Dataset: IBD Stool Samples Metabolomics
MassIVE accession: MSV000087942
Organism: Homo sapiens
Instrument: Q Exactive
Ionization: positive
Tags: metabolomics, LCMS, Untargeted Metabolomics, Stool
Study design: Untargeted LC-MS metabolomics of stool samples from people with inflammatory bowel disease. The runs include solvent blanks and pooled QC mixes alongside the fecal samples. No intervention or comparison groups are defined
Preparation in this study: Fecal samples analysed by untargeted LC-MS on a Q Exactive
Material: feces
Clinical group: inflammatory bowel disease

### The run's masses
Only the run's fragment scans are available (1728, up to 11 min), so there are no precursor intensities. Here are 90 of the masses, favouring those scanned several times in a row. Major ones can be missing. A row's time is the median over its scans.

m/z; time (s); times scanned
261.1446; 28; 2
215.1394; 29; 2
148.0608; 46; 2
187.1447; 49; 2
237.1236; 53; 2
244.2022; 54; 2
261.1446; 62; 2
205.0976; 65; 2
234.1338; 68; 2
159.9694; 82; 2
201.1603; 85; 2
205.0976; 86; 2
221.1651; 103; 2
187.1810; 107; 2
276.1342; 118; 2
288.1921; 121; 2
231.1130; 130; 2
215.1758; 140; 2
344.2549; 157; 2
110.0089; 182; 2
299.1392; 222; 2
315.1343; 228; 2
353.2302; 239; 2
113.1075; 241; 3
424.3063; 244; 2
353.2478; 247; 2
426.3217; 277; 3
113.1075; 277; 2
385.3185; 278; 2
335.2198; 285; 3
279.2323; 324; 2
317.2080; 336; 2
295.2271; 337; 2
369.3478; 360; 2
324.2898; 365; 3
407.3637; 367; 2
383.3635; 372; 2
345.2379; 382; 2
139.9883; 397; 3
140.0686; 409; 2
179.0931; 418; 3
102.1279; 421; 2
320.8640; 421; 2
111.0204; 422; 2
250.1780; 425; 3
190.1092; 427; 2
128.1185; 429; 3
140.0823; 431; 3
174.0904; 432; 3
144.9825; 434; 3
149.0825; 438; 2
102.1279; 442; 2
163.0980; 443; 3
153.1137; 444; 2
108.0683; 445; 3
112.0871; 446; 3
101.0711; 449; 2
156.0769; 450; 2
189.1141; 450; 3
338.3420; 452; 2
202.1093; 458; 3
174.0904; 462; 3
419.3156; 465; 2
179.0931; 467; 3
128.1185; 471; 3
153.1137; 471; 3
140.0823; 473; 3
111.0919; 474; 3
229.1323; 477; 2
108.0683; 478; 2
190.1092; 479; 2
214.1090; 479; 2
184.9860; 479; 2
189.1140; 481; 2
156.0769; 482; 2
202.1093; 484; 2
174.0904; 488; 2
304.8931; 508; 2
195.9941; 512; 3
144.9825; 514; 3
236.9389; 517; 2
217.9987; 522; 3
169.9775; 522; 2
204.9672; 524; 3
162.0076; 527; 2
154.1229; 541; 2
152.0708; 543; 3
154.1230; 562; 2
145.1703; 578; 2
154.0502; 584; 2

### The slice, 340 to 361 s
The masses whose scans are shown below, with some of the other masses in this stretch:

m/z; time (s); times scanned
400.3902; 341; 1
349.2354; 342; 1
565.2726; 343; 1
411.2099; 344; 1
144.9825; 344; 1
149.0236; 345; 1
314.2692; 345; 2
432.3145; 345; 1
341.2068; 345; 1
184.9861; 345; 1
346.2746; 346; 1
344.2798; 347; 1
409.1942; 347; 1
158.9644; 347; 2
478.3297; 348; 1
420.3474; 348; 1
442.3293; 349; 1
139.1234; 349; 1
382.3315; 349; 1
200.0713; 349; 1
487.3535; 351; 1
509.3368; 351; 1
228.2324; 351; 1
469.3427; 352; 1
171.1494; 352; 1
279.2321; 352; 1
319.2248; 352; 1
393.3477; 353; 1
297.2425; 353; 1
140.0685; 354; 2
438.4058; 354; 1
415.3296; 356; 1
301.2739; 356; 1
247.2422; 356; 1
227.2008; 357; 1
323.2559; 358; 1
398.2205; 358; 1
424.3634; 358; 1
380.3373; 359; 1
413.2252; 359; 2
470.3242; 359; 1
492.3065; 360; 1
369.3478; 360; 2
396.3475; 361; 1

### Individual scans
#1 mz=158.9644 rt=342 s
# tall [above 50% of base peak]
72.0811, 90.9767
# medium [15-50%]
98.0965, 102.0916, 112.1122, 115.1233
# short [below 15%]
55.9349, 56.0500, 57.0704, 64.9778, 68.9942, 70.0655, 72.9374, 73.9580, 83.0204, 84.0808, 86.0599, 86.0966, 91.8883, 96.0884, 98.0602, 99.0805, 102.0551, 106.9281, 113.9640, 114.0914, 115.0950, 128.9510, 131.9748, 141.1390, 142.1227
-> Formula: undetermined. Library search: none.

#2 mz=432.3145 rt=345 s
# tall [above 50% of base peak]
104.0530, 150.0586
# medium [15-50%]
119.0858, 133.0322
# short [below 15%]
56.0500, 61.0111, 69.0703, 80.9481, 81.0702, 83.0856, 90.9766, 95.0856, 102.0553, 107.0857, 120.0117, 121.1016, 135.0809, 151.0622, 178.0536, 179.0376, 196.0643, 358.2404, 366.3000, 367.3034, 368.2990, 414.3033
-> Ion C23H46NO4S+, likely [M+H]+ of C23H45NO4S; structure open. Class: Carboxylic acids and derivatives.

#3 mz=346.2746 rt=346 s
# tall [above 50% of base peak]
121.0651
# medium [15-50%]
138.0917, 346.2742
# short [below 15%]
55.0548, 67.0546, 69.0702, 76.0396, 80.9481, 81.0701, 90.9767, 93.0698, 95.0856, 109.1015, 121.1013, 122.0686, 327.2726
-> The ion is C22H36NO2+. Class: Phenols.

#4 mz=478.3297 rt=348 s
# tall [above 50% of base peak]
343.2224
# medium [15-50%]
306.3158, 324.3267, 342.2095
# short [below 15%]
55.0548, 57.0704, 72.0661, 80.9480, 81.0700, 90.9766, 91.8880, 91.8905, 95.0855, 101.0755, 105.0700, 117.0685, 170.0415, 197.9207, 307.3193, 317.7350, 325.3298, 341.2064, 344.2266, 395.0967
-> Tentative composition C24H49NO6P+. This spectrum alone may not be enough to confirm it.

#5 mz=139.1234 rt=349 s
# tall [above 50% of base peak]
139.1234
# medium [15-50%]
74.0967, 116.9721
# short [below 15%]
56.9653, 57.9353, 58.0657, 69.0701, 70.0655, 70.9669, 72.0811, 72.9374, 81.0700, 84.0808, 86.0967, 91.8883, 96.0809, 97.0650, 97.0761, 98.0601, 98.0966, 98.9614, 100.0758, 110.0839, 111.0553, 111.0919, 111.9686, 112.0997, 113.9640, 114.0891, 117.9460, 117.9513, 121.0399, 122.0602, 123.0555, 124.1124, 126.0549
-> Mass differences fit C2H4 to 111.0919, C3H6 to 97.0761. Tentative composition C8H15N2+. This scan alone may not settle the call.

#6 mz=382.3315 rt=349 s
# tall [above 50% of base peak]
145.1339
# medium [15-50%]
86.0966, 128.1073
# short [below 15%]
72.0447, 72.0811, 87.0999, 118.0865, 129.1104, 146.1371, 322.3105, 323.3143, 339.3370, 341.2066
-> Tentative composition C23H44NO3+. This scan alone may not settle the call.

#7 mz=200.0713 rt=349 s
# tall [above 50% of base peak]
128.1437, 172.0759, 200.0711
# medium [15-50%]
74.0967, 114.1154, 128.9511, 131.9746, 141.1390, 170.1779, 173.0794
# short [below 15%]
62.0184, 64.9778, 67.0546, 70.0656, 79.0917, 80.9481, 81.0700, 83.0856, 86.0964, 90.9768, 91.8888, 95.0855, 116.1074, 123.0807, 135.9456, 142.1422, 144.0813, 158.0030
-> Mass differences fit CO to 172.0759. By mass alone: 144.0813 C10H10N+, 123.0807 C8H11O+, 67.0546 C5H7+. Formula: undetermined. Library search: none.

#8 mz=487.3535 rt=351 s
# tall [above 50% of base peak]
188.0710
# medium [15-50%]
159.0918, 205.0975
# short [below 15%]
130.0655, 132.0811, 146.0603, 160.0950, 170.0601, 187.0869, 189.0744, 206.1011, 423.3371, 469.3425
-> Fragments: 205.0975 C11H13N2O2+, 188.0710 C11H10NO2+. Ion C29H47N2O4+, likely [M+H]+ of C29H46N2O4; structure open. Class: Carboxylic acids and derivatives.
Chance of each structure for C29H46N2O4 [M+H]+: CCCCCCC(O)CCCCCCCCCCC(=O)NC(Cc1c[nH]c2ccccc12)C(=O)O (in silico): 0.09 | CCCCCCCCCC(O)CCCCCCCC(=O)NC(Cc1c[nH]c2ccccc12)C(=O)O (in silico): 0.06 | CCCCCCCC(O)CCCCCCCCCC(=O)NC(Cc1c[nH]c2ccccc12)C(=O)O (in silico): 0.05 | other: 0.80

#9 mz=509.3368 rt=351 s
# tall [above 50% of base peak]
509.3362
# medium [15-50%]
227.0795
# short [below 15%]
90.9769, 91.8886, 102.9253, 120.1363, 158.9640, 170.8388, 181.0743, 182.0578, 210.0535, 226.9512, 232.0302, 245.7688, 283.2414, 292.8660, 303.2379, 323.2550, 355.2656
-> Appears at about the same time as scan 8, and the two masses fit one molecule, C29H46N2O4, as [M+H]+ there and [M+Na]+ here. That would make the ion C29H46N2NaO4+.

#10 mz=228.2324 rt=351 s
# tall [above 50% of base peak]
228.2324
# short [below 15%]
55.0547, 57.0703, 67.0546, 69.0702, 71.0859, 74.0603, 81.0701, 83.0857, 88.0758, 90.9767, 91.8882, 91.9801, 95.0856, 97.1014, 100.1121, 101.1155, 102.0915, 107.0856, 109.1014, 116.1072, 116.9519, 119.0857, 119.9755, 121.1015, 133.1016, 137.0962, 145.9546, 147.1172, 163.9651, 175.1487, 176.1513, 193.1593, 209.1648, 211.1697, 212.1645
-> Assigned product ions: 109.1014 C8H13+, 100.1121 C6H14N+, 95.0856 C7H11+, 88.0758 C4H10NO+, 83.0857 C6H11+, 81.0701 C6H9+. [M+H]+ of C14H29NO; a weak lead is Tetradecanamide, CCCCCCCCCCCCCC(N)=O or something close to it.

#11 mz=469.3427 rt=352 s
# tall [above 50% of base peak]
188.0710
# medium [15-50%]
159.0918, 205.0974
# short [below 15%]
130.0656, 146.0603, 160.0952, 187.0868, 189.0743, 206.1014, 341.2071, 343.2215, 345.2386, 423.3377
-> Elutes with scan 8, and the two masses fit one molecule, C29H46N2O4, as [M+H]+ there and [M+H-H2O]+ here. Going by this scan only: A weak lead: FA 18:1 amide of tryptophan, C29H44N2O3, [M+H]+.

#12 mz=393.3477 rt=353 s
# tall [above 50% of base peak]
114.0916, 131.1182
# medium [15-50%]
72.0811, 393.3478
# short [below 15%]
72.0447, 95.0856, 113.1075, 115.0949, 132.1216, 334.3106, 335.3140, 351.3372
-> Assigned product ions: 131.1182 C6H15N2O+, 114.0916 C6H12NO+, 72.0811 C4H10N+. Ion C24H45N2O2+, likely [M+H]+ of C24H44N2O2; structure open.

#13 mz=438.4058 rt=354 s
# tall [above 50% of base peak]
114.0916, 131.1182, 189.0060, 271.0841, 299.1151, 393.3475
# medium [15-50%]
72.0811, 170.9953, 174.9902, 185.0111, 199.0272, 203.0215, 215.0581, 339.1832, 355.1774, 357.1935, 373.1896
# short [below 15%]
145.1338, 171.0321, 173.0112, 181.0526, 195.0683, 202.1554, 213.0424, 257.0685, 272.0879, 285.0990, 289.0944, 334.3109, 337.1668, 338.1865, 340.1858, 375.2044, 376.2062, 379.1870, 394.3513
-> Mass differences fit C2H7N to 393.3475. By mass alone: 145.1338 C7H17N2O+, 131.1182 C6H15N2O+, 114.0916 C6H12NO+, 72.0811 C4H10N+. Formula: undetermined. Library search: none.

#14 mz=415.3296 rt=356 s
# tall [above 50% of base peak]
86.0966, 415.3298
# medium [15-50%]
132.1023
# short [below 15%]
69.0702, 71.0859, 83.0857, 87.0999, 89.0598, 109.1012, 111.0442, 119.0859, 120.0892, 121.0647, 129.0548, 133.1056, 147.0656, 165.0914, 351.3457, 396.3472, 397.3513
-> Appears at about the same time as scan 12, and the two masses fit one molecule, C24H44N2O2, as [M+H]+ there and [M+Na]+ here. The ion is then C24H44N2NaO2+.

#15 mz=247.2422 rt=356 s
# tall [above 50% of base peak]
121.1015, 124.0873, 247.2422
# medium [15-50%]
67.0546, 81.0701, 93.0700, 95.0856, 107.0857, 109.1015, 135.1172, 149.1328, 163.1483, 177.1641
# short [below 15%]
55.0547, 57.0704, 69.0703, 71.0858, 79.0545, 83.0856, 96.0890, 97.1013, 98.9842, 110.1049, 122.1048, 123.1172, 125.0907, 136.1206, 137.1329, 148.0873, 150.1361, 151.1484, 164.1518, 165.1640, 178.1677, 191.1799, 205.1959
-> Mass differences fit C4H8 to 191.1799. The ion is C18H31+.

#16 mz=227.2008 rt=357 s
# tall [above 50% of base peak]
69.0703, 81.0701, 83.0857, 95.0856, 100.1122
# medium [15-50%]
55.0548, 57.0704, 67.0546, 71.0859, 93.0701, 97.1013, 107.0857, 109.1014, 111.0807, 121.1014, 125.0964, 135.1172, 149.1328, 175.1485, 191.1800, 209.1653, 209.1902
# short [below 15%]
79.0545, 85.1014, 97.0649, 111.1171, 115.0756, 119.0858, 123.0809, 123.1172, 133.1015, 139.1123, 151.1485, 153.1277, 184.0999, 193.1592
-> Mass differences fit H2O to 209.1902, 2 H2O to 191.1800. Ion C14H27O2+, likely [M+H]+ of C14H26O2; structure open.

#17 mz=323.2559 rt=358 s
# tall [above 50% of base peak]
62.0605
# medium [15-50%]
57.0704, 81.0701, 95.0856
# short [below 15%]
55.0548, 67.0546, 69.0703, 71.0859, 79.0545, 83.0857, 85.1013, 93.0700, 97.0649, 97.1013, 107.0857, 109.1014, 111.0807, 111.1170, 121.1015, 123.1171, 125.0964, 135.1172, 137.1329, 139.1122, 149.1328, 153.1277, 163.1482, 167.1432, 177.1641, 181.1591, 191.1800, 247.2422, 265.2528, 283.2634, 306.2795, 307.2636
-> Ion C18H36NaO3+, likely [M+Na]+ of C18H36O3; structure open. Class: Fatty Acyls. This ion alone may not settle the call.

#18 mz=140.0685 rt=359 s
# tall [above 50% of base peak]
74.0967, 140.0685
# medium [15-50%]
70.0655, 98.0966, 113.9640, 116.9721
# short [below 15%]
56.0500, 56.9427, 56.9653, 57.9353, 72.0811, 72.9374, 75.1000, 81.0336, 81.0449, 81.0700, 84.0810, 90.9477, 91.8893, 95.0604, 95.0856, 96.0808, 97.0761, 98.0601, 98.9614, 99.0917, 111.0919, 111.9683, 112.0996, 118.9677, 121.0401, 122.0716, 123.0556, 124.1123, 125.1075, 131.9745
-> Tentative composition C5H11NNaO2+. This spectrum alone may not be enough to confirm it.

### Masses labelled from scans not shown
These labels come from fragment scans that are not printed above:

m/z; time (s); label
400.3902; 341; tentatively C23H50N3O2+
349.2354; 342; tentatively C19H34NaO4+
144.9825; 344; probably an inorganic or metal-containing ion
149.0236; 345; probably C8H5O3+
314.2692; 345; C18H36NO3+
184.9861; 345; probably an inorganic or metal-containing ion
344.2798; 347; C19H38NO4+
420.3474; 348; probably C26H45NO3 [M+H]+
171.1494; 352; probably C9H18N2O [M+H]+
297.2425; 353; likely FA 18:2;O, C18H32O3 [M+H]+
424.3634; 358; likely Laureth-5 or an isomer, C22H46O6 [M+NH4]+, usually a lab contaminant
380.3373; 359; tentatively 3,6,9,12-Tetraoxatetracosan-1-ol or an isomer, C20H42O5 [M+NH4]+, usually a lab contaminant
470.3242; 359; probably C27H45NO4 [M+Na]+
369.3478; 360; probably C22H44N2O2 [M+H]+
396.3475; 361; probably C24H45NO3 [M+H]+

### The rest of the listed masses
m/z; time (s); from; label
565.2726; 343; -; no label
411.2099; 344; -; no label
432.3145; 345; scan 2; probably C23H45NO4S [M+H]+
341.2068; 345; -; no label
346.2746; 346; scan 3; C22H36NO2+
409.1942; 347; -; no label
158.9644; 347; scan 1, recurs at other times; no label (perhaps background, or a peak's tail)
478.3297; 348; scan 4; tentatively C24H49NO6P+
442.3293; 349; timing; probably [M+Na]+ of the molecule that gives 420.3474 (C26H45NO3)
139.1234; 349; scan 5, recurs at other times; tentatively C8H15N2+ (perhaps background, or a peak's tail)
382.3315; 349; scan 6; tentatively C23H44NO3+
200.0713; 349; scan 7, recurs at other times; no label (perhaps background, or a peak's tail)
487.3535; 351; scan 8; probably C29H46N2O4 [M+H]+
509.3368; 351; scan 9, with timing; probably [M+Na]+ of the molecule that gives 487.3535 (C29H46N2O4)
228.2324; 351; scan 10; tentatively Tetradecanamide or an isomer, C14H29NO [M+H]+, usually a lab contaminant
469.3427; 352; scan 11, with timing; tentatively FA 18:1 amide of tryptophan, C29H44N2O3 [M+H]+, though it may just be [M+H-H2O]+ of the molecule that gives 487.3535 (C29H46N2O4)
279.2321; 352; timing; probably [M+H-H2O]+ of the molecule that gives 297.2425 (likely FA 18:2;O)
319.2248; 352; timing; probably [M+Na]+ of the molecule that gives 297.2425 (likely FA 18:2;O)
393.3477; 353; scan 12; probably C24H44N2O2 [M+H]+
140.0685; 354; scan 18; tentatively C5H11NNaO2+
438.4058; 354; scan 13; no label
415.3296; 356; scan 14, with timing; probably [M+Na]+ of the molecule that gives 393.3477 (C24H44N2O2)
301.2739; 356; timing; probably [M+H]+ of the molecule that gives 323.2559 (C18H36O3)
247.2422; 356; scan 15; C18H31+
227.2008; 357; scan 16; probably C14H26O2 [M+H]+
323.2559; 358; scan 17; probably C18H36O3 [M+Na]+
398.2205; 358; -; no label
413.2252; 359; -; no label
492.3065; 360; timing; probably [M+2Na-H]+ of the molecule that gives 470.3242 (C27H45NO4)

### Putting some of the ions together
- At 348 s, 2 masses probably come from one molecule, C26H45NO3: 420.3474 [M+H]+ and 442.3293 [M+Na]+.
- At 351 s, 2 masses probably come from one molecule, C29H46N2O4: 487.3535 [M+H]+ and 509.3368 [M+Na]+.
- At 353 s, 2 masses probably come from one molecule, C24H44N2O2: 393.3477 [M+H]+ and 415.3296 [M+Na]+.
- At 353 s, 3 masses probably come from one molecule, likely FA 18:2;O (C18H32O3): 297.2425 [M+H]+, 319.2248 [M+Na]+ and 279.2321 [M+H-H2O]+.
- At 358 s, 2 masses probably come from one molecule, C18H36O3: 323.2559 [M+Na]+ and 301.2739 [M+H]+.
- At 359 s, 2 masses probably come from one molecule, C27H45NO4: 470.3242 [M+Na]+ and 492.3065 [M+2Na-H]+.